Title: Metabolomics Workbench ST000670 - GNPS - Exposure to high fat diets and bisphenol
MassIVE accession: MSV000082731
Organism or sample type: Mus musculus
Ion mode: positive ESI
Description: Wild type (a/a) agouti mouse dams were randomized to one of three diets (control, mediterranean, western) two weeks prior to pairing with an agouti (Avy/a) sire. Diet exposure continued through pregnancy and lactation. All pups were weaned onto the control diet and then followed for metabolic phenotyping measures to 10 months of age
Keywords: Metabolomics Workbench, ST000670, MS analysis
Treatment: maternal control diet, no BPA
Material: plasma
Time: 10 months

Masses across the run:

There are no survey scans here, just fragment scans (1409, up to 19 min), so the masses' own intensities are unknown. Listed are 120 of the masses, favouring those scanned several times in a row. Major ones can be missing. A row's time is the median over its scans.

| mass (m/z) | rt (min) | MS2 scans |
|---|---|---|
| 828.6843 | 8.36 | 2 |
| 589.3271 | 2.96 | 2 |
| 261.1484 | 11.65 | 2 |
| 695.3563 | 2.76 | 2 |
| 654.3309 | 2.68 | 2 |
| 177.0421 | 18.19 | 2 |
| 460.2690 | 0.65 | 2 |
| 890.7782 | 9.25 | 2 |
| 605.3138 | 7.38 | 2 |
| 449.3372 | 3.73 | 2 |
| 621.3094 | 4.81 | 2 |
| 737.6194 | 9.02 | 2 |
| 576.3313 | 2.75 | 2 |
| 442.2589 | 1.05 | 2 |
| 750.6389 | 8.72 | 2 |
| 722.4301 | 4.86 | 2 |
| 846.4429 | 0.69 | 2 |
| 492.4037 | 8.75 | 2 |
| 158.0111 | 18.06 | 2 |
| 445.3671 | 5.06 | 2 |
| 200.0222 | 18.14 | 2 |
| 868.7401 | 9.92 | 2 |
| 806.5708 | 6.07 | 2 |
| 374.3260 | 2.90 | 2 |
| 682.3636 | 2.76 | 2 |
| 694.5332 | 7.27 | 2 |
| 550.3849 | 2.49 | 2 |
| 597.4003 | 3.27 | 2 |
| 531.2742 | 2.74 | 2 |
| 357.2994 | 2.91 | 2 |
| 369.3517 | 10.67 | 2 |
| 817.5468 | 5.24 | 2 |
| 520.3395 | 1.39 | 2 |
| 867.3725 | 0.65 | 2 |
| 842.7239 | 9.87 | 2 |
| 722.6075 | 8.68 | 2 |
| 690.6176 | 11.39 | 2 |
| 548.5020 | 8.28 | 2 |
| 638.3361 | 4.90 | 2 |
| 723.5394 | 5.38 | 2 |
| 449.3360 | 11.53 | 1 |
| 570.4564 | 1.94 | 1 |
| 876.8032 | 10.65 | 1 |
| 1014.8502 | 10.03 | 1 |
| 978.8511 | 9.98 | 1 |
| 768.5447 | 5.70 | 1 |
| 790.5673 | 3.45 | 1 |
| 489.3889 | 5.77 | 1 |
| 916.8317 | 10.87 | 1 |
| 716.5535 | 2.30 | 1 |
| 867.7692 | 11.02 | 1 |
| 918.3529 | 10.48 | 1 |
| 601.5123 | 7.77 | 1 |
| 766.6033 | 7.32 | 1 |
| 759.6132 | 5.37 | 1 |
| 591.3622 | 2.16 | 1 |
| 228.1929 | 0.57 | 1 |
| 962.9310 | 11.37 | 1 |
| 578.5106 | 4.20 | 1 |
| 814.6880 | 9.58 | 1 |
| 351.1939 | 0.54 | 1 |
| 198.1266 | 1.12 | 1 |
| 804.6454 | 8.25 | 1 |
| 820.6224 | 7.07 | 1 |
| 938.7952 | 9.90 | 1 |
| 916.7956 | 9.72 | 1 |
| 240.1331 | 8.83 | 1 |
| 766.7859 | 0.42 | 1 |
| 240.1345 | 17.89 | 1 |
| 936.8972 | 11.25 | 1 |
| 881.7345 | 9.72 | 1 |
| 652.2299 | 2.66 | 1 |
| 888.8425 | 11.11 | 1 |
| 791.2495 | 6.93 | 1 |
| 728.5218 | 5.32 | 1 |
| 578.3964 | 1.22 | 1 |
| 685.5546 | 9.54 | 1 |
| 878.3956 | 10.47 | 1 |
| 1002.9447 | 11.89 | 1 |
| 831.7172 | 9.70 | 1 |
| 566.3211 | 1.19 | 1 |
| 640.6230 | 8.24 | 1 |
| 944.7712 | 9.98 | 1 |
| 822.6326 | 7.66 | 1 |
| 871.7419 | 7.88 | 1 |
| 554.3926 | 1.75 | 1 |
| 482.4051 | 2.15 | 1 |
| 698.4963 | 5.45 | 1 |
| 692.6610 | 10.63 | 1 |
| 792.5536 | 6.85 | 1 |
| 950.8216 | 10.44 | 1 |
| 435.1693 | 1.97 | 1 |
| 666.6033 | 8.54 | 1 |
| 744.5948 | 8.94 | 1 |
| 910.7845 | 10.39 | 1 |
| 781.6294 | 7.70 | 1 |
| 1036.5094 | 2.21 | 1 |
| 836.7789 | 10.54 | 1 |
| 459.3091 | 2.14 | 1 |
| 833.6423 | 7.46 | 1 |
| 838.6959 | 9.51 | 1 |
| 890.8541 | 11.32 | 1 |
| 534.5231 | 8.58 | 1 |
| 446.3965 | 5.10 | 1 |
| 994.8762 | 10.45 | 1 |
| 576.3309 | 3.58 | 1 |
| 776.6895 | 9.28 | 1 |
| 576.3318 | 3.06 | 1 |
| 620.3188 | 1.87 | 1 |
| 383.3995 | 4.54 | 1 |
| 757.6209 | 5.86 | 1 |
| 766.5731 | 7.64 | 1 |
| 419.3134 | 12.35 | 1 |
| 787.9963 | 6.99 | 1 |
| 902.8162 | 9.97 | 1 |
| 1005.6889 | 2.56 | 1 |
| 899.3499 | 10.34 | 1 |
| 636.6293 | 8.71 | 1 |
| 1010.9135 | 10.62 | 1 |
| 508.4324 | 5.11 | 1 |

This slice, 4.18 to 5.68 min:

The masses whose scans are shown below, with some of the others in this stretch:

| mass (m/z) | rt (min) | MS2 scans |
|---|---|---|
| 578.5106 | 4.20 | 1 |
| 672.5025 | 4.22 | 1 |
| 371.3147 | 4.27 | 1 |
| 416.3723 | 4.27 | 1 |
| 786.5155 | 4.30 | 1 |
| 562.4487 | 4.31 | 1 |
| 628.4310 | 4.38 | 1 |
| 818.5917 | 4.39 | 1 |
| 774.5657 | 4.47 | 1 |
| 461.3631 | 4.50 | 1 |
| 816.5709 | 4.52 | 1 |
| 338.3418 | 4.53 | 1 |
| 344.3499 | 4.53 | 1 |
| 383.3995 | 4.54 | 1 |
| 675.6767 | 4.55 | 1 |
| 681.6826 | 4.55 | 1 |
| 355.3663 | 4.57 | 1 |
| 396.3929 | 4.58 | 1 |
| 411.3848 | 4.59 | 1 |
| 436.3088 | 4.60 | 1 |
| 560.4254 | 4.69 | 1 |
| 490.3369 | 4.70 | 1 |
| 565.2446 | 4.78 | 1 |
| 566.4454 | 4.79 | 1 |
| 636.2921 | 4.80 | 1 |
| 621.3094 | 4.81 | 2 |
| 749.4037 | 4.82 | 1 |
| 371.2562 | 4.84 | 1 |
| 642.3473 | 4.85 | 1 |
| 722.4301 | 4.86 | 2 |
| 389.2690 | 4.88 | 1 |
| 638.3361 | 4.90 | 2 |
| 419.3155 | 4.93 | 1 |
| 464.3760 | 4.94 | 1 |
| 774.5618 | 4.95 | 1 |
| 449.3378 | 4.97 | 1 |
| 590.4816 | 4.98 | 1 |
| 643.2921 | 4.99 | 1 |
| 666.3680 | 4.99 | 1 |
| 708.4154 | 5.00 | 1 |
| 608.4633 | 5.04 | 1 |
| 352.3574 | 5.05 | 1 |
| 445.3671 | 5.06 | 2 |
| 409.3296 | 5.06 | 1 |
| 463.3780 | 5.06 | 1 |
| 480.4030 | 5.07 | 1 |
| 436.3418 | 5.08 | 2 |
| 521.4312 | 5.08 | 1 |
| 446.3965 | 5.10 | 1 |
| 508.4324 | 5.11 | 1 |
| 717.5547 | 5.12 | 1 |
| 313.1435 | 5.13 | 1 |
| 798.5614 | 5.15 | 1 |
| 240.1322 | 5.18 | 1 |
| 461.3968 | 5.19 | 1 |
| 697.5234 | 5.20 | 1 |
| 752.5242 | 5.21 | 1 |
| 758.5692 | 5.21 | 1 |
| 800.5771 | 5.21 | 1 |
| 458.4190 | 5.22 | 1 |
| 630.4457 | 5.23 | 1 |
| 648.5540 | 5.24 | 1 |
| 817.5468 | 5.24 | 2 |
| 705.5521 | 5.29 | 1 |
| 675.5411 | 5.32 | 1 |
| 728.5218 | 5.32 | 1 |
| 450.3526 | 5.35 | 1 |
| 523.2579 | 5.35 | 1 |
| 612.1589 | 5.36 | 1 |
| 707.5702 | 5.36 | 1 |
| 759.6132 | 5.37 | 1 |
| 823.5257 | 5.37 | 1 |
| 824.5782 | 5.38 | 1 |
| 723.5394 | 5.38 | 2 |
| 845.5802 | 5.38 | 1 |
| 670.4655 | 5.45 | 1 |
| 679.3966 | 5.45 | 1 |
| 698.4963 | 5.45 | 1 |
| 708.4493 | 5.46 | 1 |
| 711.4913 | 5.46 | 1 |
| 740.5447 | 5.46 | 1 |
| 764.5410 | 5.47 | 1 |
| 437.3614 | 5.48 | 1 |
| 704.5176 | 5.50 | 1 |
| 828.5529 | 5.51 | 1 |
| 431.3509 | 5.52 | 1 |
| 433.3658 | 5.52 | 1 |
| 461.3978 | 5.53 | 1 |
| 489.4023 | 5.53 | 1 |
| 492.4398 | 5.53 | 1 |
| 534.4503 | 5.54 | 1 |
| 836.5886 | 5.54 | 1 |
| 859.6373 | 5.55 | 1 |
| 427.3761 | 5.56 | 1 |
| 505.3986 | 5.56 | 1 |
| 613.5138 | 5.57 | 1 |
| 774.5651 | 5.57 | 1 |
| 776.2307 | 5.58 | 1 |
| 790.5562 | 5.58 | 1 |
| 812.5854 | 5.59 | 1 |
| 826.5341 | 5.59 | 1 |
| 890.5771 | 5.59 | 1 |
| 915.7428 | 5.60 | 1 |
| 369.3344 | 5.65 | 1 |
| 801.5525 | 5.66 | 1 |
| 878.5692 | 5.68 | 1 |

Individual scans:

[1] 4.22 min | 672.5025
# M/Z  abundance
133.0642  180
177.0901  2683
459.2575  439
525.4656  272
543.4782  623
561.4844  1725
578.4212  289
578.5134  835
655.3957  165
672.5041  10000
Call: Formula candidates: C37H70NO9+, score 0.68. The first would be C37H69NO9 as [M+H]+. Under C37H70NO9+: peaks explained: 578.4212 C30H60NO9+, 561.4844 C36H65O4+, 543.4782 C36H63O3+, 525.4656 C36H61O2+, 459.2575 C23H39O9+, 177.0901 C11H13O2+, 133.0642 C9H9O+.

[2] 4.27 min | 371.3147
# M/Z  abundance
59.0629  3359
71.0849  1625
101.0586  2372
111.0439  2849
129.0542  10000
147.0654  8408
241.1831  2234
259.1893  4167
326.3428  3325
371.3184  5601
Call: Tentatively Di(2-ethylhexyl) adipate, CCCCC(CC)COC(=O)CCCCC(=O)OCC(CC)CCCC (C22H42O4, [M+H]+). Confidence 0.56. Likely class: Fatty Acyls.
Peaks:
- 71.0849 = C5H11+
- 101.0586 = C5H9O2+
- 111.0439 = C6H7O2+
- 129.0542 = C6H9O3+
- 147.0654 = C6H11O4+
- 259.1893 = C14H27O4+
- 371.3184 = C22H43O4+ (precursor)
Ranked candidates for C22H42O4 [M+H]+:
- Di(2-ethylhexyl) adipate, CCCCC(CC)COC(=O)CCCCC(=O)OCC(CC)CCCC, p=0.56
- Dioctyl adipate, CCCCCCCCOC(=O)CCCCC(=O)OCCCCCCCC, p=0.12
- bis(6-methylheptyl) hexanedioate, CC(C)CCCCCOC(=O)CCCCC(=O)OCCCCCC(C)C, p=0.04
- something else, p=0.28

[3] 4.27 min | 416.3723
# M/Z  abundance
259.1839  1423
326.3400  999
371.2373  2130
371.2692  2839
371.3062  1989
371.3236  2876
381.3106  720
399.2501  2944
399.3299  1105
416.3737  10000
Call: Best ion formula, uncertain: C24H50NO4+. A better scan would help confirm this.

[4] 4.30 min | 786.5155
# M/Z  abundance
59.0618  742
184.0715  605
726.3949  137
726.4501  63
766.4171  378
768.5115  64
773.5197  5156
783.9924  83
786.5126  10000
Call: Best ion formula, uncertain: C46H68N5O6+. Another ion of the same compound would help confirm this.

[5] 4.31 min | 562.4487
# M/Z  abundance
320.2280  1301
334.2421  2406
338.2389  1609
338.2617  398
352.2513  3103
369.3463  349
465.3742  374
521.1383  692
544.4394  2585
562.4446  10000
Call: Ion C31H64NO5S+, likely [M+H]+ of C31H63NO5S; structure open. Confidence 0.94. Likely class: Fatty Acyls.
Peaks:
- 334.2421 = C17H36NO3S+
- 352.2513 = C17H38NO4S+
- 465.3742 = C29H53O2S+
- 544.4394 = C31H62NO4S+ loss of H2O
- 562.4446 = C31H64NO5S+ (precursor)
Ranked candidates for C31H63NO5S [M+H]+:
- 3-hydroxy-2-(tetradecanoylamino)heptadecane-1-sulfonic acid, CCCCCCCCCCCCCCC(O)C(CS(=O)(=O)O)NC(=O)CCCCCCCCCCCCC, p=0.25
- 3-hydroxy-2-(pentadecanoylamino)hexadecane-1-sulfonic acid, CCCCCCCCCCCCCCC(=O)NC(CS(=O)(=O)O)C(O)CCCCCCCCCCCCC, p=0.16
- something else, p=0.59

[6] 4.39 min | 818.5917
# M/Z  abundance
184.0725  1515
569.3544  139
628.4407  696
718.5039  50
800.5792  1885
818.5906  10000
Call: Ion C44H85NO10P+, likely [M+H]+ of C44H84NO10P; structure open. Confidence 0.78. Likely class: Glycerophospholipids.
Peaks:
- 184.0725 = C5H15NO4P+
- 800.5792 = C44H83NO9P+ loss of H2O
- 818.5906 = C44H85NO10P+ (precursor)

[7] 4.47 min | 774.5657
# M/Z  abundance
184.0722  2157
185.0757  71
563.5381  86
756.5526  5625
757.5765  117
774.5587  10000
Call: Tentatively the lipid PC 34:2;O (C42H80NO9P, [M+H]+). Confidence 0.53.
Peaks:
- 184.0722 = C5H15NO4P+
- 756.5526 = C42H79NO8P+ loss of H2O
- 774.5587 = C42H81NO9P+ (precursor)

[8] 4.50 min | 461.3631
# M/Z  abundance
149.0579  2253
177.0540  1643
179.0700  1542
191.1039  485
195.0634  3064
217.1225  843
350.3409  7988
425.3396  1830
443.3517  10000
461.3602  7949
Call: Ion formula C29H49O4+; adduct and structure open. Confidence 0.99.
Peaks:
- 177.0540 = C10H9O3+
- 179.0700 = C10H11O3+
- 195.0634 = C10H11O4+
- 217.1225 = C14H17O2+
- 425.3396 = C29H45O2+ loss of 2 H2O
- 443.3517 = C29H47O3+ loss of H2O
- 461.3602 = C29H49O4+ (precursor)
Ranked candidates for C29H48O4 [M+H]+:
- Cc1c(C)c2c(c(C(=O)O)c1O)CCC(C)(CCCC(C)CCCC(C)CCCC(C)C)O2, p=0.26
- Cc1c(O)c(C)c(C(=O)O)c2c1CCC(C)(CCCC(C)CCCC(C)CCCC(C)C)O2, p=0.23
- Cc1c(O)c(C(=O)O)c(C)c2c1CCC(C)(CCCC(C)CCCC(C)CCCC(C)C)O2 (in silico), p=0.05
- CCCCCCCCCCCCCCCCC1(C)CCc2c(c(C)c(C)c(O)c2C(=O)O)O1, p=0.04
- something else, p=0.42

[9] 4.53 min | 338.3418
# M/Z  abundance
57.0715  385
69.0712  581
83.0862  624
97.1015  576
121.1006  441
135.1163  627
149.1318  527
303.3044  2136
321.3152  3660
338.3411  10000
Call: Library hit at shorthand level: FA 22:1 amide | C22H43NO | [M+H]+. The chain is known only by its carbons and double bonds. (fatty acid amide).
Peaks:
- 83.0862 = C6H11+
- 97.1015 = C7H13+
- 121.1006 = C9H13+
- 135.1163 = C10H15+
- 149.1318 = C11H17+
- 303.3044 = C22H39+ loss of H2O + NH3
- 321.3152 = C22H41O+ loss of NH3
- 338.3411 = C22H44NO+ (precursor)

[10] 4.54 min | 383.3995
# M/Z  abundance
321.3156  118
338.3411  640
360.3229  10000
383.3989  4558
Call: Best ion formula, uncertain: C24H51N2O+. A better scan would help confirm this. Some main peaks are unassigned, so the spectrum may be mixed.

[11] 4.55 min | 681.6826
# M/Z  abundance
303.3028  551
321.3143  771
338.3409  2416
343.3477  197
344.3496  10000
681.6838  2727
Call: Formula candidates: C43H89N2O3+, score 0.39.

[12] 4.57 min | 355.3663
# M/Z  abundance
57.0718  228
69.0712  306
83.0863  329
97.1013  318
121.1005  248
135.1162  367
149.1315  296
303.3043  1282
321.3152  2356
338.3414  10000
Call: Comes out with scan 9, and together they fit one molecule, C22H43NO, as [M+H]+ there and [M+NH4]+ here. That would make the ion C22H47N2O+.
Peaks:
- 338.3414 = C22H44NO+ loss of NH3

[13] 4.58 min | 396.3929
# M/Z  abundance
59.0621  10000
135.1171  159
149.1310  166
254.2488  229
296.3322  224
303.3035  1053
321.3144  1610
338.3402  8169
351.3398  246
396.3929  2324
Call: Best ion formula, uncertain: C24H50N3O+. Another ion of the same compound would help confirm this. Confidence 0.54.
Peaks:
- 303.3035 = C22H39+
- 321.3144 = C22H41O+ loss of C2H9N3
- 338.3402 = C22H44NO+ loss of C2H6N2
- 396.3929 = C24H50N3O+ (precursor)

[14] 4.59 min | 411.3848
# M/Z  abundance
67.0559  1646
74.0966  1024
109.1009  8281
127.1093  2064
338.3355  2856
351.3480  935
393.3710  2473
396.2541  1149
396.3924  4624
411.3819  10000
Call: Ion formula C26H51O3+; adduct and structure open. A better scan would help confirm this.

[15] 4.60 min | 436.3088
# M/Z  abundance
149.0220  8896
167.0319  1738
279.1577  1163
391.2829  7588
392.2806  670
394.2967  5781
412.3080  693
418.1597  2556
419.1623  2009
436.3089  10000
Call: Neutral losses: C2H2O to 394.2967. Formula candidates: C25H42NO5+, score 0.13.

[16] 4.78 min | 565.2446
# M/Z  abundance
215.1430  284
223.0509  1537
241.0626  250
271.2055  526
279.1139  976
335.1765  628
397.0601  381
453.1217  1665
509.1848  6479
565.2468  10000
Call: Best ion formula, uncertain: C29H43O7P2+. Confidence 0.58.
Peaks:
- 215.1430 = C15H19O+
- 223.0509 = C11H12O3P+
- 271.2055 = C19H27O+
- 279.1139 = C15H20O3P+
- 397.0601 = C17H19O7P2+
- 453.1217 = C21H27O7P2+
- 509.1848 = C25H35O7P2+ loss of C4H8
- 565.2468 = C29H43O7P2+ (precursor)

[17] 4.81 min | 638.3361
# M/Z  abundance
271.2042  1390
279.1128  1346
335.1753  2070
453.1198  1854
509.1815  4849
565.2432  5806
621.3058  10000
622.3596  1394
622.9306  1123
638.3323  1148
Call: Best ion formula, uncertain: C33H54NO7P2+. Confidence 0.59.
Peaks:
- 271.2042 = C19H27O+
- 453.1198 = C21H27O7P2+
- 509.1815 = C25H35O7P2+
- 565.2432 = C29H43O7P2+ loss of C4H11N
- 621.3058 = C33H51O7P2+ loss of NH3
- 638.3323 = C33H54NO7P2+ (precursor)
Ranked candidates for C33H50O7P2 [M+NH4]+:
- CC(C)(C)c1ccc(OP2OCC3(CO2)COP(=O)(Oc2ccc(C(C)(C)C)cc2C(C)(C)C)OC3)c(C(C)(C)C)c1, p=0.39
- something else, p=0.61

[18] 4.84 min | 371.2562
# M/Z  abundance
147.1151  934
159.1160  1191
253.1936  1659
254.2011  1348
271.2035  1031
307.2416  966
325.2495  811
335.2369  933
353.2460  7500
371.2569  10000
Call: Ion formula C24H35O3+; adduct and structure open. Confidence 1.00. Likely class: Steroids and steroid derivatives.
Peaks:
- 159.1160 = C12H15+
- 253.1936 = C19H25+
- 254.2011 = C19H26+•
- 271.2035 = C19H27O+
- 307.2416 = C23H31+ loss of CH2O2 + H2O
- 325.2495 = C23H33O+ loss of CH2O2
- 335.2369 = C24H31O+ loss of 2 H2O
- 353.2460 = C24H33O2+ loss of H2O
- 371.2569 = C24H35O3+ (precursor)

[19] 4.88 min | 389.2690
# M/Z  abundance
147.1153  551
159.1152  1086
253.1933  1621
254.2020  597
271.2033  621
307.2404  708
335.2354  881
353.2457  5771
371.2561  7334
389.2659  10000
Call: Ion formula C24H37O4+; adduct and structure open. Confidence 1.00. Likely class: Steroids and steroid derivatives.
Peaks:
- 253.1933 = C19H25+
- 271.2033 = C19H27O+
- 307.2404 = C23H31+
- 335.2354 = C24H31O+ loss of 3 H2O
- 353.2457 = C24H33O2+ loss of 2 H2O
- 371.2561 = C24H35O3+ loss of H2O
- 389.2659 = C24H37O4+ (precursor)

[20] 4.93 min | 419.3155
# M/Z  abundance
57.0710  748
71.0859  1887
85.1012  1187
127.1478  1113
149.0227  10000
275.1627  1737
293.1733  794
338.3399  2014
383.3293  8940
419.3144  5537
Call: Likely Diisononyl phthalate, CC(C)CCCCCCOC(=O)c1ccccc1C(=O)OCCCCCCC(C)C or a close isomer (C26H42O4, [M+H]+). Confidence 0.73. Likely class: Benzene and substituted derivatives.
Peaks:
- 71.0859 = C5H11+
- 85.1012 = C6H13+
- 127.1478 = C9H19+
- 149.0227 = C8H5O3+
- 275.1627 = C17H23O3+
- 293.1733 = C17H25O4+
- 419.3144 = C26H43O4+ (precursor)
Ranked candidates for C26H42O4 [M+H]+:
- Diisononyl phthalate, CC(C)CCCCCCOC(=O)c1ccccc1C(=O)OCCCCCCC(C)C, p=0.20
- Bis(3,5,5-trimethylhexyl) phthalate, CC(CCOC(=O)c1ccccc1C(=O)OCCC(C)CC(C)(C)C)CC(C)(C)C, p=0.09
- Dinonyl phthalate, CCCCCCCCCOC(=O)c1ccccc1C(=O)OCCCCCCCCC, p=0.05
- something else, p=0.66

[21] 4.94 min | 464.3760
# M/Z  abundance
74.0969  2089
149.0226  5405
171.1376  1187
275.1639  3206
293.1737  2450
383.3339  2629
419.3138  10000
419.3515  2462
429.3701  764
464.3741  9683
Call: Best ion formula, uncertain: C28H50NO4+. Confidence 0.74.
Peaks:
- 149.0226 = C8H5O3+
- 171.1376 = C10H19O2+
- 293.1737 = C17H25O4+
- 419.3138 = C26H43O4+ loss of C2H7N
- 419.3515 = C27H47O3+ loss of CH3NO
- 464.3741 = C28H50NO4+ (precursor)

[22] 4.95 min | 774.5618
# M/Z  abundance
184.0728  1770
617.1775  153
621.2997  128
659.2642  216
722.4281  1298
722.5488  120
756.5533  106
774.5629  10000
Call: Tentatively the lipid PC 34:2;O (C42H80NO9P, [M+H]+). Confidence 0.59.
Peaks:
- 184.0728 = C5H15NO4P+
- 756.5533 = C42H79NO8P+ loss of H2O
- 774.5629 = C42H81NO9P+ (precursor)

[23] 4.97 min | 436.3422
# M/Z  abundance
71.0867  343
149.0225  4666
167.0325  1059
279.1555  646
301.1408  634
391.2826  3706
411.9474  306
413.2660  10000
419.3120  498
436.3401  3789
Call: Ion formula C26H46NO4+; adduct and structure open. A better scan would help confirm this.

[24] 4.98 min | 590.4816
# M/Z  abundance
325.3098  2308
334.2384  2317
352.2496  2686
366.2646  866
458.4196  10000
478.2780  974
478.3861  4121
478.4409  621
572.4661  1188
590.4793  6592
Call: Likely 3-hydroxy-2-(pentadecanoylamino)octadecane-1-sulfonic acid, CCCCCCCCCCCCCCCC(O)C(CS(=O)(=O)O)NC(=O)CCCCCCCCCCCCCC or a close isomer (C33H67NO5S, [M+H]+). Confidence 0.70. Likely class: Fatty Acyls. A better scan would help confirm this.
Peaks:
- 325.3098 = C21H41O2+
- 334.2384 = C17H36NO3S+
- 352.2496 = C17H38NO4S+
- 366.2646 = C18H40NO4S+
- 458.4196 = C27H56NO4+
- 478.3861 = C30H54O2S+•
- 478.4409 = C31H60NS+
- 572.4661 = C33H66NO4S+ loss of H2O
- 590.4793 = C33H68NO5S+ (precursor)

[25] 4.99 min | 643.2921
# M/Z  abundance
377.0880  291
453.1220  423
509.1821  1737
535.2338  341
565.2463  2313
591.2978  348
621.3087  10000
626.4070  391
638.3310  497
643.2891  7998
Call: Ion C33H50NaO7P2+, likely [M+Na]+ of C33H50O7P2; structure open.

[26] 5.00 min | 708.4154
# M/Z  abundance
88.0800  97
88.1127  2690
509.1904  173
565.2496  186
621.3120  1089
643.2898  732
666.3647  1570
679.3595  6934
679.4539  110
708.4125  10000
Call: Neutral losses: C3H6 to 666.3647. Low-mass fragments fit 88.1127 C5H14N+.

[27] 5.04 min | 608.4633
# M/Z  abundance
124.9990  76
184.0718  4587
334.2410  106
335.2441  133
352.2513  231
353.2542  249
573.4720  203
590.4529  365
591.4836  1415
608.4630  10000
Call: Ion C32H67NO7P+, likely [M+H]+ of C32H66NO7P; structure open. Confidence 0.79. Likely class: Glycerophospholipids.
Peaks:
- 184.0718 = C5H15NO4P+
- 590.4529 = C32H65NO6P+ loss of H2O
- 608.4630 = C32H67NO7P+ (precursor)

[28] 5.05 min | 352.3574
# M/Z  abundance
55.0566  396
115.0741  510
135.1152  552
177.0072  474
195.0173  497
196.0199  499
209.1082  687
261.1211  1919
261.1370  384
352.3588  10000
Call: Not annotated.

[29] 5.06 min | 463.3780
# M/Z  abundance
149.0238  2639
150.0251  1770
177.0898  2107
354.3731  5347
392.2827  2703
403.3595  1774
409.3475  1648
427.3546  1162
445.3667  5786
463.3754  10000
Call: Ion formula C29H51O4+; adduct and structure open.

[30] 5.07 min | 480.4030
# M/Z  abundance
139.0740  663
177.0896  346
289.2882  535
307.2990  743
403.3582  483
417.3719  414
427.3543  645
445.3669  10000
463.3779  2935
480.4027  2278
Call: Ion C29H54NO4+, likely [M+NH4]+ of C29H50O4; structure open. Confidence 0.82.
Peaks:
- 139.0740 = C8H11O2+
- 289.2882 = C21H37+
- 307.2990 = C21H39O+
- 403.3582 = C27H47O2+ loss of C2H7NO2
- 417.3719 = C28H49O2+ loss of CH5NO2
- 427.3543 = C29H47O2+ loss of 2 H2O + NH3
- 445.3669 = C29H49O3+ loss of H2O + NH3
- 463.3779 = C29H51O4+ loss of NH3
- 480.4027 = C29H54NO4+ (precursor)
Ranked candidates for C29H50O4 [M+NH4]+:
- Alpha-Tocospiro A, CC(=O)C1(O)C(C)=C(C)C(=O)C12CCC(C)(CCCC(C)CCCC(C)CCCC(C)C)O2, p=0.19
- CC1=C(C)C(=O)C2(CCC(C)(O)CCCC(C)CCCC(C)CCCC(C)C)OC2(C)C1=O, p=0.12
- CC(=O)C12OC(C)(CCCC(C)CCCC(C)CCCC(C)C)CCC1(O)C(=O)C(C)=C2C, p=0.07
- something else, p=0.62

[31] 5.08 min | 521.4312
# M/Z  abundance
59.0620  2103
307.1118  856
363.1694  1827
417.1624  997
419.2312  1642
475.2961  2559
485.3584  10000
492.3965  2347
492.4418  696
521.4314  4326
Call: Best ion formula, uncertain: C31H57N2O4+. Another ion of the same compound would help confirm this. Some main peaks are unassigned, so the spectrum may be mixed.

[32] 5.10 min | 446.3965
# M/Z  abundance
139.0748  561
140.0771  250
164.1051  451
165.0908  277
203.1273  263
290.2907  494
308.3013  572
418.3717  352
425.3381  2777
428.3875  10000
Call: Best ion formula, uncertain: C29H52NO2+. A better scan would help confirm this. Confidence 0.79.
Peaks:
- 139.0748 = C8H11O2+
- 428.3875 = C29H50NO+ loss of H2O

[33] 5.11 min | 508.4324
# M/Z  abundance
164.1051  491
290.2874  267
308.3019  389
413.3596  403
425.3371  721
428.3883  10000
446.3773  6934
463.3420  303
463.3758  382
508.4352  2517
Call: Formula candidates: C31H58NO4+, score 0.28.

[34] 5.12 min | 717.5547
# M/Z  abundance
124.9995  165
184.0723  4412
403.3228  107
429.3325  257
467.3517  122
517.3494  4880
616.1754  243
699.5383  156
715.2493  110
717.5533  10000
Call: Ion C39H78N2O7P+, likely [M+H]+ of C39H77N2O7P; structure open. Confidence 0.73.
Peaks:
- 184.0723 = C5H15NO4P+
- 717.5533 = C39H78N2O7P+ (precursor)

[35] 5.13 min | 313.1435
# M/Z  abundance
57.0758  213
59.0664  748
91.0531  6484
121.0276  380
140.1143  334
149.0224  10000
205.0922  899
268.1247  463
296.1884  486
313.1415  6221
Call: Likely Benzyl butyl phthalate, CCCCOC(=O)c1ccccc1C(=O)OCc1ccccc1 or a close isomer (C19H20O4, [M+H]+). Confidence 0.78. Likely class: Benzene and substituted derivatives.
Peaks:
- 91.0531 = C7H7+
- 149.0224 = C8H5O3+
- 313.1415 = C19H21O4+ (precursor)
Ranked candidates for C19H20O4 [M+H]+:
- Benzyl butyl phthalate, CCCCOC(=O)c1ccccc1C(=O)OCc1ccccc1, p=0.43
- something else, p=0.57

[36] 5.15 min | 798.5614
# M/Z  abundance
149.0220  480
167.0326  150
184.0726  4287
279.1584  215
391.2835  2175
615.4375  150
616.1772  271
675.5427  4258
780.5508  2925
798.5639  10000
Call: Ion C44H81NO9P+, likely [M+H]+ of C44H80NO9P; structure open. Confidence 0.96. Likely class: Glycerophospholipids.
Peaks:
- 149.0220 = C8H5O3+
- 184.0726 = C5H15NO4P+
- 279.1584 = C16H23O4+
- 391.2835 = C24H39O4+
- 780.5508 = C44H79NO8P+ loss of H2O
- 798.5639 = C44H81NO9P+ (precursor)

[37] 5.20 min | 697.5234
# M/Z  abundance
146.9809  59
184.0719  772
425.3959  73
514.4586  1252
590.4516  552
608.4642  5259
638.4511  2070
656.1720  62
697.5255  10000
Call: Ion C37H75N2NaO6P+, likely [M+Na]+ of C37H75N2O6P; structure open. Confidence 0.98. Likely class: Sphingolipids.
Peaks:
- 638.4511 = C34H66NNaO6P+ loss of C3H9N
- 697.5255 = C37H75N2NaO6P+ (precursor)

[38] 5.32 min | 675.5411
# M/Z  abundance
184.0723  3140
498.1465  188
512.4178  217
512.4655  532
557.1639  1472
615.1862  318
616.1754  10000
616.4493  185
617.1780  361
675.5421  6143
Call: Ion formula C37H76N2O6P+; adduct and structure open. Some main peaks are unassigned, so the spectrum may be mixed.

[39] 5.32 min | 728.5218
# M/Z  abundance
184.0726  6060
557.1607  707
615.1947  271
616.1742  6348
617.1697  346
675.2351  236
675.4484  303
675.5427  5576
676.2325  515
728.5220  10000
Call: phosphatidylcholine; PC 32:3; C40H74NO8P; [M+H]+.
Peaks:
- 184.0726 = C5H15NO4P+
- 728.5220 = C40H75NO8P+ (precursor)

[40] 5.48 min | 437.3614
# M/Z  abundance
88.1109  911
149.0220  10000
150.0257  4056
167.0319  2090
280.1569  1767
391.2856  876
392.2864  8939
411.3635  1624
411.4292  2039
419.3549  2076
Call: Low-mass fragments fit 88.1109 C5H14N+.

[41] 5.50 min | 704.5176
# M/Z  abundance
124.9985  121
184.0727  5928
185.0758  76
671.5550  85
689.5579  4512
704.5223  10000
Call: Lipid PC 30:1 (C38H74NO8P, [M+H]+); chains and positions are not fixed. Confidence 1.00.
Peaks:
- 184.0727 = C5H15NO4P+
- 704.5223 = C38H75NO8P+ (precursor)

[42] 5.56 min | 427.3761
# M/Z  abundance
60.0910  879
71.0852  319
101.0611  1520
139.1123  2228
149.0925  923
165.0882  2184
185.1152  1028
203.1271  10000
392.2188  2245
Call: Ion formula C26H51O4+; adduct and structure open. Confidence 0.97. Likely class: Fatty Acyls.
Peaks:
- 139.1123 = C9H15O+
- 203.1271 = C10H19O4+

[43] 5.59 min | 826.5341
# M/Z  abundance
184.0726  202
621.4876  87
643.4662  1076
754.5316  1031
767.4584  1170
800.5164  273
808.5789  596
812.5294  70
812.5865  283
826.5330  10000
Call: Ion C46H78NNaO8P+, likely [M+Na]+ of C46H78NO8P; structure open. Confidence 0.91. Likely class: Glycerophospholipids.
Peaks:
- 767.4584 = C43H69NaO8P+ loss of C3H9N
- 826.5330 = C46H78NNaO8P+ (precursor)

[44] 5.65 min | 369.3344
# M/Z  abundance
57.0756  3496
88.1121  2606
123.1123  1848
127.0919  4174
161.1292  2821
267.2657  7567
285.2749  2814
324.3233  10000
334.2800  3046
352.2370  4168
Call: Low-mass fragments fit 88.1121 C5H14N+.

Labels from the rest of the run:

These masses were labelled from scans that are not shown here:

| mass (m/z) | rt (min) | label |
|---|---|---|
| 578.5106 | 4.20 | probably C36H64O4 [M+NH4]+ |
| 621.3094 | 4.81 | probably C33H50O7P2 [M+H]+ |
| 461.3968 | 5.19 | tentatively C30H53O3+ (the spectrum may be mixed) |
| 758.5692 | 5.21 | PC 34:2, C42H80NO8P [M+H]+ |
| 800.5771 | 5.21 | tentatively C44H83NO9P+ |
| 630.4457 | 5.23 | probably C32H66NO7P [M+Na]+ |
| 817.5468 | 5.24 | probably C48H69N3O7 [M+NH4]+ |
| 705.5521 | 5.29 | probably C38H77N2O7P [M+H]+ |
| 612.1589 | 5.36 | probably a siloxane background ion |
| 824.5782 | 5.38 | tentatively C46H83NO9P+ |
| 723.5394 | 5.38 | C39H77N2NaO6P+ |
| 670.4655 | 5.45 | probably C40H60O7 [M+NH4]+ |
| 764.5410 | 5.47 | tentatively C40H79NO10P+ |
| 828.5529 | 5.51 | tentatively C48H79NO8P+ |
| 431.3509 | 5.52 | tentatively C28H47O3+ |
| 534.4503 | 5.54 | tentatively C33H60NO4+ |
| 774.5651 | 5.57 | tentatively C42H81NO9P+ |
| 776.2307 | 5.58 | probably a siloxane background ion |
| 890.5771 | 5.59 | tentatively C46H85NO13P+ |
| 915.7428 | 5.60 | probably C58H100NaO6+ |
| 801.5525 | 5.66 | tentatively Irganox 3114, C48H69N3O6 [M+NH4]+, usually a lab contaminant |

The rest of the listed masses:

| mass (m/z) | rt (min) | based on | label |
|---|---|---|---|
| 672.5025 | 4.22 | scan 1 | unknown |
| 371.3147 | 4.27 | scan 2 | tentatively Di(2-ethylhexyl) adipate, C22H42O4 [M+H]+, usually a lab contaminant |
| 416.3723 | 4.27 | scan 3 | tentatively C24H50NO4+ |
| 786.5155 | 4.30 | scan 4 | tentatively C46H68N5O6+ |
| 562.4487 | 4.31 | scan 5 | probably C31H63NO5S [M+H]+ |
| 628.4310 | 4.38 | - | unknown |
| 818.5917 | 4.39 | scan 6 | probably C44H84NO10P [M+H]+ |
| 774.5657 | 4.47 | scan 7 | tentatively PC 34:2;O, C42H80NO9P [M+H]+ |
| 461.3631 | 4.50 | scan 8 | C29H49O4+ |
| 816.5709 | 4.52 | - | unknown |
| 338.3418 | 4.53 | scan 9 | putatively FA 22:1 amide, C22H43NO [M+H]+, usually a lab contaminant |
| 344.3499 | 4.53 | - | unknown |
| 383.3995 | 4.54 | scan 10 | tentatively C24H51N2O+ (the spectrum may be mixed) |
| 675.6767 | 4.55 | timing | probably [2M+H]+ of the molecule that gives 338.3418 (putatively FA 22:1 amide), usually a lab contaminant |
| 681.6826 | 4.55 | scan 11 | unknown |
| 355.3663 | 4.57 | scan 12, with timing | probably [M+NH4]+ of the molecule that gives 338.3418 (putatively FA 22:1 amide), usually a lab contaminant |
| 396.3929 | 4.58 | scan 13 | tentatively C24H50N3O+ |
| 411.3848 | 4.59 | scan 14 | probably C26H51O3+ |
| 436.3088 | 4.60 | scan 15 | unknown |
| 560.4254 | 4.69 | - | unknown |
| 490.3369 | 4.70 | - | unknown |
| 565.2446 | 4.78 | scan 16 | tentatively C29H43O7P2+ |
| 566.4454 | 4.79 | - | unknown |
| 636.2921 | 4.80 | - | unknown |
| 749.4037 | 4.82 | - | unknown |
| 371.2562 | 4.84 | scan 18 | C24H35O3+ |
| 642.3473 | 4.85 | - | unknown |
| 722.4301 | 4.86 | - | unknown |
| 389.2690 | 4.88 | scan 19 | C24H37O4+ |
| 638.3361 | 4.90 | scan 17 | tentatively C33H54NO7P2+ |
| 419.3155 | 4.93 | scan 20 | likely Diisononyl phthalate or an isomer, C26H42O4 [M+H]+, usually a lab contaminant |
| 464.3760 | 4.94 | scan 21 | tentatively C28H50NO4+ |
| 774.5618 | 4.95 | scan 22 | tentatively PC 34:2;O, C42H80NO9P [M+H]+ |
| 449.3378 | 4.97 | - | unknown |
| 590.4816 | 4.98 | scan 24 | likely 3-hydroxy-2-(pentadecanoylamino)octadecane-1-sulfonic acid or an isomer, C33H67NO5S [M+H]+ |
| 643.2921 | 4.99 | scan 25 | probably C33H50O7P2 [M+Na]+ |
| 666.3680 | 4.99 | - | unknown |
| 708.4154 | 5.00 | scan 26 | unknown |
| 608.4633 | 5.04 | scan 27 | probably C32H66NO7P [M+H]+ |
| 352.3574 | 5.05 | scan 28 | unknown |
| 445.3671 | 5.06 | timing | probably [M+H-H2O]+ of the molecule that gives 480.4030 (C29H50O4) |
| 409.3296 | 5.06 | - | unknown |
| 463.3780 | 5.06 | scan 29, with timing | probably [M+H]+ of the molecule that gives 480.4030 (C29H50O4) |
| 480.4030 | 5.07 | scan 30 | probably C29H50O4 [M+NH4]+ |
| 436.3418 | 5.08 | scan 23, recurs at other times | probably C26H46NO4+ (perhaps background, or a peak's tail) |
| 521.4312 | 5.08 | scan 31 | tentatively C31H57N2O4+ (the spectrum may be mixed) |
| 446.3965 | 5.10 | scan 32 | tentatively C29H52NO2+ |
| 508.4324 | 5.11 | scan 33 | unknown |
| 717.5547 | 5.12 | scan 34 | probably C39H77N2O7P [M+H]+ |
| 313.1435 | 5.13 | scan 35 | likely Benzyl butyl phthalate or an isomer, C19H20O4 [M+H]+, usually a lab contaminant |
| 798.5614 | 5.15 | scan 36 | probably C44H80NO9P [M+H]+ |
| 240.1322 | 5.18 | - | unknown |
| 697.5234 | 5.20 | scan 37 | probably C37H75N2O6P [M+Na]+ |
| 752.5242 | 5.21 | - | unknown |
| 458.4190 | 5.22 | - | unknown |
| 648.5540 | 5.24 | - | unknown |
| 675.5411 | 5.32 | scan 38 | probably C37H76N2O6P+ (the spectrum may be mixed) |
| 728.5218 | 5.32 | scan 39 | PC 32:3, C40H74NO8P [M+H]+ |
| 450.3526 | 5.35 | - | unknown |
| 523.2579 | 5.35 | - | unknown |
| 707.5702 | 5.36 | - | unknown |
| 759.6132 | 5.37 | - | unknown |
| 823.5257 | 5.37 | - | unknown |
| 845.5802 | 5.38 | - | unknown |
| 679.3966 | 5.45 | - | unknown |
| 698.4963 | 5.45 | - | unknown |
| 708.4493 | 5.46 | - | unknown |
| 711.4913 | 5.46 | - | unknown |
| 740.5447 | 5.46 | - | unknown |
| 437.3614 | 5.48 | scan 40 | unknown |
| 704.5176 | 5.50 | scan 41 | PC 30:1, C38H74NO8P [M+H]+ |
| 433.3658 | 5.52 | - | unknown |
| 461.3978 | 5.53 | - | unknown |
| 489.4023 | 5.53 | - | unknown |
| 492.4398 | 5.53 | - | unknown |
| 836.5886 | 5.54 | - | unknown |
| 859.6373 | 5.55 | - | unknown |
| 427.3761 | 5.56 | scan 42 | C26H51O4+ |
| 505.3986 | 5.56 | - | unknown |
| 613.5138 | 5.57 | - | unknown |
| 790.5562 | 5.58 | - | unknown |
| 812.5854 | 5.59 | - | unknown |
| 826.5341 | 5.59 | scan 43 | probably C46H78NO8P [M+Na]+ |
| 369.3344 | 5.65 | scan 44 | unknown |
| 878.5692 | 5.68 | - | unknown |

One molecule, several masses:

- At 4.53 min, 3 masses probably come from one molecule, putatively FA 22:1 amide (C22H43NO), usually a lab contaminant: 338.3418 [M+H]+, 355.3663 [M+NH4]+ and 675.6767 [2M+H]+.
- At 5.07 min, 3 masses probably come from one molecule, C29H50O4: 480.4030 [M+NH4]+, 463.3780 [M+H]+ and 445.3671 [M+H-H2O]+.